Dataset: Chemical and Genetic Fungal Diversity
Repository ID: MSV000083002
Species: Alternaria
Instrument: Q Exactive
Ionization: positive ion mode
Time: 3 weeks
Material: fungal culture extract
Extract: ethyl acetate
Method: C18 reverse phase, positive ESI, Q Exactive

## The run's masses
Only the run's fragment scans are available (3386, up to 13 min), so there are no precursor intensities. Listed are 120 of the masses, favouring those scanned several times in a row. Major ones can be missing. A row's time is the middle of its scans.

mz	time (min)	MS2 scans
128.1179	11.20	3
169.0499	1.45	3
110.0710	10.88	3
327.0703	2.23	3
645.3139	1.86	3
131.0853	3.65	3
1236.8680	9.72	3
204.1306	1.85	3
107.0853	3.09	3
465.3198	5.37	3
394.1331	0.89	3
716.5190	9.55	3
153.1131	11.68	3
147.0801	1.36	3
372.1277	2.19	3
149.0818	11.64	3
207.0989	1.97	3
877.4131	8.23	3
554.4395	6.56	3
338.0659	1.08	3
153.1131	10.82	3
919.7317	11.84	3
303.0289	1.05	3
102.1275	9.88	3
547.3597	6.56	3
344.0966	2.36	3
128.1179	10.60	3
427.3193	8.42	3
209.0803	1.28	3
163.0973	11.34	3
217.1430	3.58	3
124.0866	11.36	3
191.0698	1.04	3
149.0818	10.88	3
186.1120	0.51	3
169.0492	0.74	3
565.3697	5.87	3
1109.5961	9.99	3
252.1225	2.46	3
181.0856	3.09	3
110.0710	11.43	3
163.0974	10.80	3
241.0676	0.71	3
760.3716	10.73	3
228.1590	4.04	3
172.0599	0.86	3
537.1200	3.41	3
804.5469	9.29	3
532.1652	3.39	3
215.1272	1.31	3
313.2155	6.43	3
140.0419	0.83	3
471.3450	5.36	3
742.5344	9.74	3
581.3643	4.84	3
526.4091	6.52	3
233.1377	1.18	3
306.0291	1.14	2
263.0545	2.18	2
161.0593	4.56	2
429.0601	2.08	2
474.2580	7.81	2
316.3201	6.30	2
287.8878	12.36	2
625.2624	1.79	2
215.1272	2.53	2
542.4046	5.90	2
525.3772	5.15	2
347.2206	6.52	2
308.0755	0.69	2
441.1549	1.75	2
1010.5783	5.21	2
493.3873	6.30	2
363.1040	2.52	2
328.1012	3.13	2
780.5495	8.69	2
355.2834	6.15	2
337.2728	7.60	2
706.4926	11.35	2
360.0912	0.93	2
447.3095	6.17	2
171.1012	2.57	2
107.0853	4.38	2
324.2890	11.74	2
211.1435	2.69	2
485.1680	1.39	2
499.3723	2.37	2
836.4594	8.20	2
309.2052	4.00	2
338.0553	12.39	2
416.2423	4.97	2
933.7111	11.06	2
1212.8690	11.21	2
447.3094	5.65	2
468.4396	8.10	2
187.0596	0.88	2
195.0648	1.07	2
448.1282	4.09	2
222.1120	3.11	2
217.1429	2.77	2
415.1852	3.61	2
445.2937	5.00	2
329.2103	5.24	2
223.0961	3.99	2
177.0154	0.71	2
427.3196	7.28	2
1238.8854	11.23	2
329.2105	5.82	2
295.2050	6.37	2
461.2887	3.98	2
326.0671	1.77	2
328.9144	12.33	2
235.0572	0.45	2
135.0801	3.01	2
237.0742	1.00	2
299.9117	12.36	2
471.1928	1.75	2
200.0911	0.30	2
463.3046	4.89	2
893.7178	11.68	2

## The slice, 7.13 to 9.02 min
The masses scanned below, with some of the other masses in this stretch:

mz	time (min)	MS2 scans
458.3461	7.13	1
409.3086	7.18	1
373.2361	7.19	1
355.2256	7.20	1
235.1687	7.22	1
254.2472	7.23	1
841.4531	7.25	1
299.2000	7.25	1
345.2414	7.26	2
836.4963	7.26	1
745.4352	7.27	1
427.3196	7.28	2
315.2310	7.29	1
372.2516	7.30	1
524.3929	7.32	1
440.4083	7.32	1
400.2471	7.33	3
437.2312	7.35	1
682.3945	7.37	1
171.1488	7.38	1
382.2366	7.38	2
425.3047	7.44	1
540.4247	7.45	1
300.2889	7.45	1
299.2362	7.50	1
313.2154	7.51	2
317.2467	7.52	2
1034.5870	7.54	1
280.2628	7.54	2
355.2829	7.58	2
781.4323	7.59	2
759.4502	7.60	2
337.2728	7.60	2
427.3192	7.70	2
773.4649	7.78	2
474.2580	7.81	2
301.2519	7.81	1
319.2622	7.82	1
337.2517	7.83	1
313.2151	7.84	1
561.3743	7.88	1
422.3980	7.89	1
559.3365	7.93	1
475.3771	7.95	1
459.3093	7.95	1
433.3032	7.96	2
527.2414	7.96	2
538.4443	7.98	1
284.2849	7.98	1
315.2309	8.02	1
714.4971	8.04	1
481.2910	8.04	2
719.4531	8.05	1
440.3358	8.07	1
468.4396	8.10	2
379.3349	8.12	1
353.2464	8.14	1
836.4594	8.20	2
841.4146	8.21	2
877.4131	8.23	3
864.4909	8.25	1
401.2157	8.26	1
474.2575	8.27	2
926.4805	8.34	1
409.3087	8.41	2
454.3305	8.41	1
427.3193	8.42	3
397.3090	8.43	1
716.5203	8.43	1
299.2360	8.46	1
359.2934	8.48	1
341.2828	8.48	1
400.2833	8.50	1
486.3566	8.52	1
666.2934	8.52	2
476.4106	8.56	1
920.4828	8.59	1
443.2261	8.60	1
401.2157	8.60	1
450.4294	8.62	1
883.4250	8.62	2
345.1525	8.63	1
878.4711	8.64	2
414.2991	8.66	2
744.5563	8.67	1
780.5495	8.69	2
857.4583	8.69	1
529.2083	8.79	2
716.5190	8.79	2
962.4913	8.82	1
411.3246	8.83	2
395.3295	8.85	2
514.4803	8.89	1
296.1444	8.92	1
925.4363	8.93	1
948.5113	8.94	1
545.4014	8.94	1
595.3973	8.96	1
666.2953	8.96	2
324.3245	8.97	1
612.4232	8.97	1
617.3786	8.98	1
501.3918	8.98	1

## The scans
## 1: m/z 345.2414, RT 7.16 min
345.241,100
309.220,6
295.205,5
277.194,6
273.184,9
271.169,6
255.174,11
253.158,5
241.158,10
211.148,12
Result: The ion is C22H33O3+.
Assigned peaks: 211.148 = C16H19+; 241.158 = C17H21O+; 255.174 = C18H23O+; 271.169 = C18H23O2+; 273.184 = C18H25O2+; 277.194 = C21H25+; 295.205 = C21H27O+; 309.220 = C22H29O+; 345.241 = C22H33O3+ precursor

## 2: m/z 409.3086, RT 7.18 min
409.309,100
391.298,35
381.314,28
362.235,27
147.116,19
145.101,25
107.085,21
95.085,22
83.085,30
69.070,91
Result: Ion formula probably C28H41O2+.
Assigned peaks: 69.070 = C5H9+; 83.085 = C6H11+; 95.085 = C7H11+; 107.085 = C8H11+; 145.101 = C11H13+; 147.116 = C11H15+; 381.314 = C27H41O+; 391.298 = C28H39O+; 409.309 = C28H41O2+ precursor

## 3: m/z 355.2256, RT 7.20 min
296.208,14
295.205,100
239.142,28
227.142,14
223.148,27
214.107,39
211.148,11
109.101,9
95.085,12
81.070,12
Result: Ion formula probably C23H31O3+.
Assigned peaks: 81.070 = C6H9+; 95.085 = C7H11+; 109.101 = C8H13+; 211.148 = C16H19+; 223.148 = C17H19+; 227.142 = C16H19O+; 239.142 = C17H19O+; 295.205 = C21H27O+
Structure candidates, most likely first: CC=C(C)C1C(C)=CC2CC(C)C=C3C=C(COC(C)=O)C(=O)C1(C)C32 as [M+H]+ 6%; CC=C(C)C1C(C)=CC2CC(C)CC3(O)C=C(COC(C)=O)C(=O)C1(C)C23 as [M+H-H2O]+ 4%; not listed 90%

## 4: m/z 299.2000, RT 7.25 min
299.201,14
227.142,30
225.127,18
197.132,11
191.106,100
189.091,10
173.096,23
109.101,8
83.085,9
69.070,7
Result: The ion is C20H27O2+.
Assigned peaks: 69.070 = C5H9+; 83.085 = C6H11+; 109.101 = C8H13+; 173.096 = C12H13O+; 189.091 = C12H13O2+; 191.106 = C12H15O2+; 197.132 = C15H17+; 225.127 = C16H17O+; 227.142 = C16H19O+; 299.201 = C20H27O2+ precursor

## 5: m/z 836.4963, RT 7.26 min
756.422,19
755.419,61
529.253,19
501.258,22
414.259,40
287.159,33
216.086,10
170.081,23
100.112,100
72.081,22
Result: By mass alone: 170.081 C8H12NO3+, 100.112 C6H14N+, 72.081 C4H10N+. Formula: undetermined. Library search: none.

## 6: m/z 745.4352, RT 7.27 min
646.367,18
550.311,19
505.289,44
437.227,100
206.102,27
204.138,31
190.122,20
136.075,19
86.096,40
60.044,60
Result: C39H61N4O10+; most likely C39H60N4O10 as [M+H]+. No structure assigned. Likely class: Peptidomimetics.
Assigned peaks: 60.044 = C2H6NO+; 86.096 = C5H12N+; 136.075 = C8H10NO+; 190.122 = C12H16NO+; 204.138 = C13H18NO+; 206.102 = C8H16NO5+; 437.227 = C22H33N2O7+; 505.289 = C27H41N2O7+; 550.311 = C28H44N3O8+; 646.367 = C34H52N3O9+

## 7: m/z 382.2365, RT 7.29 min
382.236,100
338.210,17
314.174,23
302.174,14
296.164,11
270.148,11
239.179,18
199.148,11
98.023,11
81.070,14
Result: The ion is C24H32NO3+.
Assigned peaks: 81.070 = C6H9+; 98.023 = C4H4NO2+; 199.148 = C15H19+; 239.179 = C18H23+; 270.148 = C17H20NO2+; 296.164 = C19H22NO2+; 302.174 = C18H24NO3+; 314.174 = C19H24NO3+; 338.210 = C22H28NO2+; 382.236 = C24H32NO3+ precursor

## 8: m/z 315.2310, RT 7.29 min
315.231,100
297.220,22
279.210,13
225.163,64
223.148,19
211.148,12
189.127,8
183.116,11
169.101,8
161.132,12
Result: The ion is C21H31O2+.
Assigned peaks: 161.132 = C12H17+; 169.101 = C13H13+; 183.116 = C14H15+; 189.127 = C13H17O+; 211.148 = C16H19+; 225.163 = C17H21+; 279.210 = C21H27+; 297.220 = C21H29O+; 315.231 = C21H31O2+ precursor

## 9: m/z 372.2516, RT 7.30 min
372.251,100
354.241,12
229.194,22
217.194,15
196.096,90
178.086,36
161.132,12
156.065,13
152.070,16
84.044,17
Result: C23H34NO3+; most likely C23H33NO3 as [M+H]+. No structure assigned.
Assigned peaks: 84.044 = C4H6NO+; 152.070 = C8H10NO2+; 156.065 = C7H10NO3+; 161.132 = C12H17+; 178.086 = C10H12NO2+; 196.096 = C10H14NO3+; 217.194 = C16H25+; 229.194 = C17H25+; 354.241 = C23H32NO2+; 372.251 = C23H34NO3+ precursor

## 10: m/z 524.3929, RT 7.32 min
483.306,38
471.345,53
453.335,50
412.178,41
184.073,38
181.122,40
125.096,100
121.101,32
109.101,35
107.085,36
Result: Formula candidates: C30H54NO6+, score 0.69. If C30H54NO6+: fragments: 471.345 C30H47O4+, 453.335 C30H45O3+, 181.122 C11H17O2+, 125.096 C8H13O+, 109.101 C8H13+, 107.085 C8H11+. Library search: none.

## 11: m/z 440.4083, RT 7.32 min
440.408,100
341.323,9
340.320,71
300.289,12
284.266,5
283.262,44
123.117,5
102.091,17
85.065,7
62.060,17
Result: C27H54NO3+; most likely C27H53NO3 as [M+H]+. No structure assigned. Likely class: Fatty Acyls.
Assigned peaks: 62.060 = C2H8NO+; 85.065 = C5H9O+; 102.091 = C5H12NO+; 123.117 = C9H15+; 283.262 = C18H35O2+; 300.289 = C18H38NO2+; 340.320 = C21H42NO2+; 440.408 = C27H54NO3+ precursor
Structure candidates for C27H53NO3 [M+H]+, most likely first: CCCCCCCCCCCCCCCC(=O)OCCN1C(C)(C)CC(O)CC1(C)C (in silico) 20%; not listed 80%

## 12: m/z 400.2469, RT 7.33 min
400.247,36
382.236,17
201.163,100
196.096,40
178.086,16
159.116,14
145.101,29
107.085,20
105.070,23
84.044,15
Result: [M+H]+ of C24H33NO4. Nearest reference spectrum Altersetin, CC=CC=CC1C=CC2CC(C)CCC2C1(C)C(O)=C1C(=O)C(C(C)O)N=C1O; the fit is partial, so an isomer is as likely. The spectrum does not separate it from CC=CC=CC1C=CC2CC(C)CCC2C1(C)C(=O)c1c(O)[nH]c(C(C)O)c1O. Class: Organoheterocyclic compounds / Pyrrolines.
Assigned peaks: 84.044 = C4H6NO+; 105.070 = C8H9+; 107.085 = C8H11+; 145.101 = C11H13+; 159.116 = C12H15+; 178.086 = C10H12NO2+; 196.096 = C10H14NO3+; 201.163 = C15H21+; 382.236 = C24H32NO3+; 400.247 = C24H34NO4+ precursor

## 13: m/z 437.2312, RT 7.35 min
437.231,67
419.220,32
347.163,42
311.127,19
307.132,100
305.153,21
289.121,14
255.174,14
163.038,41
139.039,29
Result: Formula only (level 4): ion C27H33O5+; adduct uncertain.
Assigned peaks: 139.039 = C7H7O3+; 163.038 = C9H7O3+; 255.174 = C18H23O+; 289.121 = C20H17O2+; 305.153 = C21H21O2+; 307.132 = C20H19O3+; 311.127 = C19H19O4+; 347.163 = C23H23O3+; 419.220 = C27H31O4+; 437.231 = C27H33O5+ precursor

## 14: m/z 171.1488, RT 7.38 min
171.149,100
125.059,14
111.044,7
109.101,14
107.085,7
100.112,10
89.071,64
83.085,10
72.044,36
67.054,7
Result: C9H19N2O+; most likely C9H18N2O as [M+H]+. No structure assigned.
Assigned peaks: 67.054 = C5H7+; 72.044 = C3H6NO+; 83.085 = C6H11+; 89.071 = C3H9N2O+; 100.112 = C6H14N+; 107.085 = C8H11+; 109.101 = C8H13+; 171.149 = C9H19N2O+ precursor
Structure candidates for C9H18N2O [M+H]+, most likely first: 3-Cyclohexyl-1,1-dimethylurea, CN(C)C(=O)NC1CCCCC1 17%; not listed 83%

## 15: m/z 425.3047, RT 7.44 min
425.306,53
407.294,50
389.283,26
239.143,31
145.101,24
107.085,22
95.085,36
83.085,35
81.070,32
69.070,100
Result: The ion is C28H41O3+. Likely class: Steroids and steroid derivatives.
Assigned peaks: 69.070 = C5H9+; 81.070 = C6H9+; 83.085 = C6H11+; 95.085 = C7H11+; 107.085 = C8H11+; 145.101 = C11H13+; 239.143 = C17H19O+; 389.283 = C28H37O+; 407.294 = C28H39O2+; 425.306 = C28H41O3+ precursor

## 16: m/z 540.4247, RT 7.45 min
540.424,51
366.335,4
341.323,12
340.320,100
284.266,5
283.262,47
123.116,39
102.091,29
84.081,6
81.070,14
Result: The ion is C31H58NO6+. Likely class: Fatty Acyls.
Assigned peaks: 81.070 = C6H9+; 84.081 = C5H10N+; 102.091 = C5H12NO+; 123.116 = C9H15+; 283.262 = C18H35O2+; 340.320 = C21H42NO2+; 366.335 = C23H44NO2+; 540.424 = C31H58NO6+ precursor

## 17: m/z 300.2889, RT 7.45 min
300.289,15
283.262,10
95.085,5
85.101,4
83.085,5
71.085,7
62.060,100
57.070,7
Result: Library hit: Palmitoylethanolamide; C18H37NO2; [M+H]+; CCCCCCCCCCCCCCCC(=O)NCCO. Branching and double-bond position are not determined by this spectrum. Class: Organic acids and derivatives > Carboximidic acids and derivatives.
Assigned peaks: 57.070 = C4H9+; 62.060 = C2H8NO+; 71.085 = C5H11+; 83.085 = C6H11+; 85.101 = C6H13+; 95.085 = C7H11+; 283.262 = C18H35O2+; 300.289 = C18H38NO2+ precursor

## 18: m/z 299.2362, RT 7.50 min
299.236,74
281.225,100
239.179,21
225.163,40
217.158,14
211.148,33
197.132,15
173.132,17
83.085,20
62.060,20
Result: The ion is C21H31O+.
Assigned peaks: 83.085 = C6H11+; 173.132 = C13H17+; 197.132 = C15H17+; 211.148 = C16H19+; 217.158 = C15H21O+; 225.163 = C17H21+; 239.179 = C18H23+; 281.225 = C21H29+; 299.236 = C21H31O+ precursor

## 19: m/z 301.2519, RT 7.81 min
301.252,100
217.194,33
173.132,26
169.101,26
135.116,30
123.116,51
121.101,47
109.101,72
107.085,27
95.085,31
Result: The ion is C21H33O+.
Assigned peaks: 95.085 = C7H11+; 107.085 = C8H11+; 109.101 = C8H13+; 123.116 = C9H15+; 135.116 = C10H15+; 173.132 = C13H17+; 217.194 = C16H25+; 301.252 = C21H33O+ precursor

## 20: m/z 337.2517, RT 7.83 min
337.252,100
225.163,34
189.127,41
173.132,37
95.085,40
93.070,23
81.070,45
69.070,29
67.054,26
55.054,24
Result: Ion formula probably C24H33O+.
Assigned peaks: 55.054 = C4H7+; 67.054 = C5H7+; 69.070 = C5H9+; 81.070 = C6H9+; 93.070 = C7H9+; 95.085 = C7H11+; 173.132 = C13H17+; 189.127 = C13H17O+; 225.163 = C17H21+; 337.252 = C24H33O+ precursor

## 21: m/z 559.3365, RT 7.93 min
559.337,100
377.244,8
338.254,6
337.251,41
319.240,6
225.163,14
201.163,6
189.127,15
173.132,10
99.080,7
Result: Formula candidates: C31H47N2O7+, score 0.77. If C31H47N2O7+: assigned product ions: 377.244 C21H33N2O4+, 337.251 C24H33O+, 225.163 C17H21+, 201.163 C15H21+, 189.127 C13H17O+, 173.132 C13H17+, 99.080 C6H11O+. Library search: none.

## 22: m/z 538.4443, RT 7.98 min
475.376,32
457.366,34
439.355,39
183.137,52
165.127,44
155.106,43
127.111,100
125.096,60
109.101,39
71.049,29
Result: C32H60NO5+; most likely C32H56O5 as [M+NH4]+. No structure assigned.
Assigned peaks: 71.049 = C4H7O+; 109.101 = C8H13+; 125.096 = C8H13O+; 127.111 = C8H15O+; 155.106 = C9H15O2+; 165.127 = C11H17O+; 183.137 = C11H19O2+; 439.355 = C30H47O2+; 457.366 = C30H49O3+; 475.376 = C30H51O4+

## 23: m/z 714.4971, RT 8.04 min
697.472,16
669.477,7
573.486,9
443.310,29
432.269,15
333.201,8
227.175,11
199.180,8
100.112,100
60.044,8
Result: C36H68N5O9+; most likely C36H64N4O9 as [M+NH4]+. No structure assigned. Likely class: Peptidomimetics.
Assigned peaks: 60.044 = C2H6NO+; 100.112 = C6H14N+; 199.180 = C11H23N2O+; 227.175 = C12H23N2O2+; 333.201 = C15H29N2O6+; 432.269 = C20H38N3O7+; 443.310 = C23H43N2O6+; 669.477 = C35H65N4O8+; 697.472 = C36H65N4O9+

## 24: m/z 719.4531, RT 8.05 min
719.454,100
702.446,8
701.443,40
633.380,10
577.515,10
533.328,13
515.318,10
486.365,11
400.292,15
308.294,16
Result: Comes out with scan 23, and together they fit one molecule, C36H64N4O9, as [M+NH4]+ there and [M+Na]+ here. So this ion is probably C36H64N4NaO9+.
Assigned peaks: 308.294 = C20H38NO+; 400.292 = C22H39N3NaO2+; 486.365 = C27H49N3NaO3+; 533.328 = C26H46N4NaO6+; 633.380 = C31H54N4NaO8+; 701.443 = C36H62N4NaO8+; 719.454 = C36H64N4NaO9+ precursor

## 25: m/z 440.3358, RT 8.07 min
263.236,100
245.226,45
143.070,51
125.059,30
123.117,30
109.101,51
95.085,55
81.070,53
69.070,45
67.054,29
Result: The ion is C25H46NO5+.
Assigned peaks: 67.054 = C5H7+; 69.070 = C5H9+; 81.070 = C6H9+; 95.085 = C7H11+; 109.101 = C8H13+; 123.117 = C9H15+; 125.059 = C7H9O2+; 143.070 = C7H11O3+; 245.226 = C18H29+; 263.236 = C18H31O+

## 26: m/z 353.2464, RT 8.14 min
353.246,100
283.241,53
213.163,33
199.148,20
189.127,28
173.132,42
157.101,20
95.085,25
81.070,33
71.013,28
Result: The ion is C24H33O2+. Possibly formed in the source.
Assigned peaks: 71.013 = C3H3O2+; 81.070 = C6H9+; 95.085 = C7H11+; 157.101 = C12H13+; 173.132 = C13H17+; 189.127 = C13H17O+; 199.148 = C15H19+; 213.163 = C16H21+; 283.241 = C21H31+; 353.246 = C24H33O2+ precursor

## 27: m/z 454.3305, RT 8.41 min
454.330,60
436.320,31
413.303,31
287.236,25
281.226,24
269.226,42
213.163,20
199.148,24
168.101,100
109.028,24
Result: The ion is C29H44NO3+.
Assigned peaks: 109.028 = C6H5O2+; 168.101 = C9H14NO2+; 199.148 = C15H19+; 213.163 = C16H21+; 269.226 = C20H29+; 281.226 = C21H29+; 287.236 = C20H31O+; 413.303 = C27H41O3+; 436.320 = C29H42NO2+; 454.330 = C29H44NO3+ precursor

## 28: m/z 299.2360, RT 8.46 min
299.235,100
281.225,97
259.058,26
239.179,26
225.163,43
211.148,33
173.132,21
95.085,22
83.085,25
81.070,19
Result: The ion is C21H31O+.
Assigned peaks: 81.070 = C6H9+; 83.085 = C6H11+; 95.085 = C7H11+; 173.132 = C13H17+; 211.148 = C16H19+; 225.163 = C17H21+; 239.179 = C18H23+; 281.225 = C21H29+; 299.235 = C21H31O+ precursor

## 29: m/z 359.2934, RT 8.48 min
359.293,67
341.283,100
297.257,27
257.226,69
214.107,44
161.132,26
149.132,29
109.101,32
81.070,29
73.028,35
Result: The ion is C24H39O2+. Likely class: Steroids and steroid derivatives.
Assigned peaks: 73.028 = C3H5O2+; 81.070 = C6H9+; 109.101 = C8H13+; 149.132 = C11H17+; 161.132 = C12H17+; 257.226 = C19H29+; 297.257 = C22H33+; 341.283 = C24H37O+; 359.293 = C24H39O2+ precursor

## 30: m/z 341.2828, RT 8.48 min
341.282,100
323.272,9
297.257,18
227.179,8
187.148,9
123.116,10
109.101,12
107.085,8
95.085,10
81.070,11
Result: The ion is C24H37O+. Likely class: Steroids and steroid derivatives.
Assigned peaks: 81.070 = C6H9+; 95.085 = C7H11+; 107.085 = C8H11+; 109.101 = C8H13+; 123.116 = C9H15+; 187.148 = C14H19+; 227.179 = C17H23+; 297.257 = C22H33+; 323.272 = C24H35+; 341.282 = C24H37O+ precursor

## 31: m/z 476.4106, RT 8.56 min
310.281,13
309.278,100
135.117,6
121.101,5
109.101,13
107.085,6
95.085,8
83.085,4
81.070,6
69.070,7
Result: C30H54NO3+; most likely C30H50O3 as [M+NH4]+. No structure assigned.
Assigned peaks: 69.070 = C5H9+; 81.070 = C6H9+; 83.085 = C6H11+; 95.085 = C7H11+; 107.085 = C8H11+; 109.101 = C8H13+; 135.117 = C10H15+; 309.278 = C20H37O2+

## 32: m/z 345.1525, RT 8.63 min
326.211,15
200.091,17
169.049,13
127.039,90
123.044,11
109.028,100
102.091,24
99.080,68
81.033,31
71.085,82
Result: Ion formula probably C16H25O8+.
Assigned peaks: 71.085 = C5H11+; 81.033 = C5H5O+; 99.080 = C6H11O+; 109.028 = C6H5O2+; 123.044 = C7H7O2+; 127.039 = C6H7O3+; 169.049 = C8H9O4+

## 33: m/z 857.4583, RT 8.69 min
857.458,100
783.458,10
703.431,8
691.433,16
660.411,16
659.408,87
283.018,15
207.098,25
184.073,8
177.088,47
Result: Losses from the precursor: C2H2O3 to 783.458. Formula: undetermined. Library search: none.

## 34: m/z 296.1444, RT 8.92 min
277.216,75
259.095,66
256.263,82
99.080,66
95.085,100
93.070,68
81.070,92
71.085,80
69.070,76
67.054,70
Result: By mass alone: 99.080 C6H11O+, 95.085 C7H11+, 93.070 C7H9+, 81.070 C6H9+, 71.085 C5H11+, 69.070 C5H9+, 67.054 C5H7+. Formula: undetermined. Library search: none.

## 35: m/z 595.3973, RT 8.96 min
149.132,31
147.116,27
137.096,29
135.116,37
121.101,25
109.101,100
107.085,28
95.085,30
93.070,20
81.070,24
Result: The ion is C37H55O6+.
Assigned peaks: 81.070 = C6H9+; 93.070 = C7H9+; 95.085 = C7H11+; 107.085 = C8H11+; 109.101 = C8H13+; 135.116 = C10H15+; 137.096 = C9H13O+; 147.116 = C11H15+; 149.132 = C11H17+

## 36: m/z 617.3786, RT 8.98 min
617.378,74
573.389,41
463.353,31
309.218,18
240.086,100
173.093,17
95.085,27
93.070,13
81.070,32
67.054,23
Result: Ion formula probably C37H54NaO6+. Another ion of the same compound would help confirm this.
Assigned peaks: 67.054 = C5H7+; 81.070 = C6H9+; 93.070 = C7H9+; 95.085 = C7H11+; 173.093 = C10H14NaO+; 309.218 = C20H30NaO+; 463.353 = C30H48NaO2+; 573.389 = C36H54NaO4+; 617.378 = C37H54NaO6+ precursor

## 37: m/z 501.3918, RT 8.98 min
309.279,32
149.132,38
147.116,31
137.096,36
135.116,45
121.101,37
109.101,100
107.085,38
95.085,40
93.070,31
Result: The ion is C32H53O4+. Likely class: Prenol lipids.
Assigned peaks: 93.070 = C7H9+; 95.085 = C7H11+; 107.085 = C8H11+; 109.101 = C8H13+; 135.116 = C10H15+; 137.096 = C9H13O+; 147.116 = C11H15+; 149.132 = C11H17+; 309.279 = C20H37O2+

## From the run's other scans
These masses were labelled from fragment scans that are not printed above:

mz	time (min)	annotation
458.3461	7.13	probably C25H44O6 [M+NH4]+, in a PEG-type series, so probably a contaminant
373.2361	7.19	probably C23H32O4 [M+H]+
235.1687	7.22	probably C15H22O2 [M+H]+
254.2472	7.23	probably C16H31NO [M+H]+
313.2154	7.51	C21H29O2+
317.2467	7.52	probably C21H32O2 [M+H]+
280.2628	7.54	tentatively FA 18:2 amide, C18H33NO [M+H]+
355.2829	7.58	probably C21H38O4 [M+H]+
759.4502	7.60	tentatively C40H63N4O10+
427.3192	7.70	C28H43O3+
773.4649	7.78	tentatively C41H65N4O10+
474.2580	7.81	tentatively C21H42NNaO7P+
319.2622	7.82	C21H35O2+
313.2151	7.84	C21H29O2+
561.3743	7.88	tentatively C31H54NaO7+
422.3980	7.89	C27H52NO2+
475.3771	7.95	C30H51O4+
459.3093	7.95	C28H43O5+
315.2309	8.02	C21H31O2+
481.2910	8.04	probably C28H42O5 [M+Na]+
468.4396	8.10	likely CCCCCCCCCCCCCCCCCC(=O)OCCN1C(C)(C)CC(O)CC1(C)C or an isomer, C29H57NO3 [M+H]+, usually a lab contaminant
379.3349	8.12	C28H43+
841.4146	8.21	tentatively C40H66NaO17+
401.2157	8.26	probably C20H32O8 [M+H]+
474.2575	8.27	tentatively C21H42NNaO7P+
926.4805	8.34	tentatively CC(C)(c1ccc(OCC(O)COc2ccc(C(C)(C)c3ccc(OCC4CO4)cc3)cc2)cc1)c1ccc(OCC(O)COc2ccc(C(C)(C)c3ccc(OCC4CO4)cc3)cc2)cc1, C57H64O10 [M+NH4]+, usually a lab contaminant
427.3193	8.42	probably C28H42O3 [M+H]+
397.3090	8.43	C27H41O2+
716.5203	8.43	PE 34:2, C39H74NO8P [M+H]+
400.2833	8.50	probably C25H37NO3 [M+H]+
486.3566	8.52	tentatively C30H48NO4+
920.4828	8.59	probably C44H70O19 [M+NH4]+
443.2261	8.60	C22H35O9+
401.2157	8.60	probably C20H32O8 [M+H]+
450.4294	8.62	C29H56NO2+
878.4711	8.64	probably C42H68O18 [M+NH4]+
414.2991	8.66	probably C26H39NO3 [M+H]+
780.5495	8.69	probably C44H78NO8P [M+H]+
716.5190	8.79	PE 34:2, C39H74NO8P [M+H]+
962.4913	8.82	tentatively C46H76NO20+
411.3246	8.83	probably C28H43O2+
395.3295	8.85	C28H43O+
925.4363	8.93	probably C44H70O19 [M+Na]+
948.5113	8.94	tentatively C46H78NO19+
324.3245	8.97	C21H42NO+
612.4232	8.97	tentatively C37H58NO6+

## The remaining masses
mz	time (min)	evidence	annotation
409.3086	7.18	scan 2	tentatively C28H41O2+
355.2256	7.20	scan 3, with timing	probably [M+H-H2O]+ of the molecule that gives 373.2361 (C23H32O4)
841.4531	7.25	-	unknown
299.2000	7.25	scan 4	C20H27O2+
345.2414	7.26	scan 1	C22H33O3+
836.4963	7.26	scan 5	unknown
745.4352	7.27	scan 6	probably C39H60N4O10 [M+H]+
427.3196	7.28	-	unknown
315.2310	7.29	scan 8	C21H31O2+
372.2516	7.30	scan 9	probably C23H33NO3 [M+H]+
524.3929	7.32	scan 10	unknown
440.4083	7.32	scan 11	probably C27H53NO3 [M+H]+
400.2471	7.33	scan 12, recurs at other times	tentatively Altersetin or an isomer, C24H33NO4 [M+H]+ (perhaps background, or a peak's tail)
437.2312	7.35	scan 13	C27H33O5+
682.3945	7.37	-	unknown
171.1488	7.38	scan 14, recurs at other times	probably C9H18N2O [M+H]+ (perhaps background, or a peak's tail)
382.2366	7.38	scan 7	C24H32NO3+
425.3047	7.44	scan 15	C28H41O3+
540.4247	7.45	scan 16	C31H58NO6+
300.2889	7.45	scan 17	putatively Palmitoylethanolamide or an isomer, C18H37NO2 [M+H]+
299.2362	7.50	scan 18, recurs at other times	C21H31O+ (perhaps background, or a peak's tail)
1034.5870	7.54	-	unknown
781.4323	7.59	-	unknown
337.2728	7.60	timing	probably [M+H-H2O]+ of the molecule that gives 355.2829 (C21H38O4)
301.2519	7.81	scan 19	C21H33O+
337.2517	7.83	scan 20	tentatively C24H33O+
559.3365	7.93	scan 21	unknown
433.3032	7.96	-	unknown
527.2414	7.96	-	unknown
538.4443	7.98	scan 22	probably C32H56O5 [M+NH4]+
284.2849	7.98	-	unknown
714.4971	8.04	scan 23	probably C36H64N4O9 [M+NH4]+
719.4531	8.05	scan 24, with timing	probably [M+Na]+ of the molecule that gives 714.4971 (C36H64N4O9)
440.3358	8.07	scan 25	C25H46NO5+
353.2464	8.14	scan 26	C24H33O2+
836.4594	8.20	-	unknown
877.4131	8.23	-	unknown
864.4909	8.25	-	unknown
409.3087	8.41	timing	probably [M+H-H2O]+ of the molecule that gives 427.3193 (C28H42O3)
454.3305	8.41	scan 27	C29H44NO3+
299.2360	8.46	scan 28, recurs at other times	C21H31O+ (perhaps background, or a peak's tail)
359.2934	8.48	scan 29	C24H39O2+
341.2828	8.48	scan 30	C24H37O+
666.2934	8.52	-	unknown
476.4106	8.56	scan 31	probably C30H50O3 [M+NH4]+
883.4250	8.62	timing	probably [M+Na]+ of the molecule that gives 878.4711 (C42H68O18)
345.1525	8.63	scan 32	tentatively C16H25O8+
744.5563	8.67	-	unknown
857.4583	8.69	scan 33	unknown
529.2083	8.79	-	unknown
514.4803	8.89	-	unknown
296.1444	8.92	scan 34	unknown
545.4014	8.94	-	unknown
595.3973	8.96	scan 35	C37H55O6+
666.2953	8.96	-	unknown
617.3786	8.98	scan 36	tentatively C37H54NaO6+
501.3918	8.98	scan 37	C32H53O4+

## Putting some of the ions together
- At 7.19 min, 2 masses probably come from one molecule, C23H32O4: 373.2361 [M+H]+ and 355.2256 [M+H-H2O]+.
- At 7.58 min, 2 masses probably come from one molecule, C21H38O4: 355.2829 [M+H]+ and 337.2728 [M+H-H2O]+.
- At 8.04 min, 2 masses probably come from one molecule, C36H64N4O9: 714.4971 [M+NH4]+ and 719.4531 [M+Na]+.
- At 8.42 min, 2 masses probably come from one molecule, C28H42O3: 427.3193 [M+H]+ and 409.3087 [M+H-H2O]+.
- At 8.64 min, 2 masses probably come from one molecule, C42H68O18: 878.4711 [M+NH4]+ and 883.4250 [M+Na]+.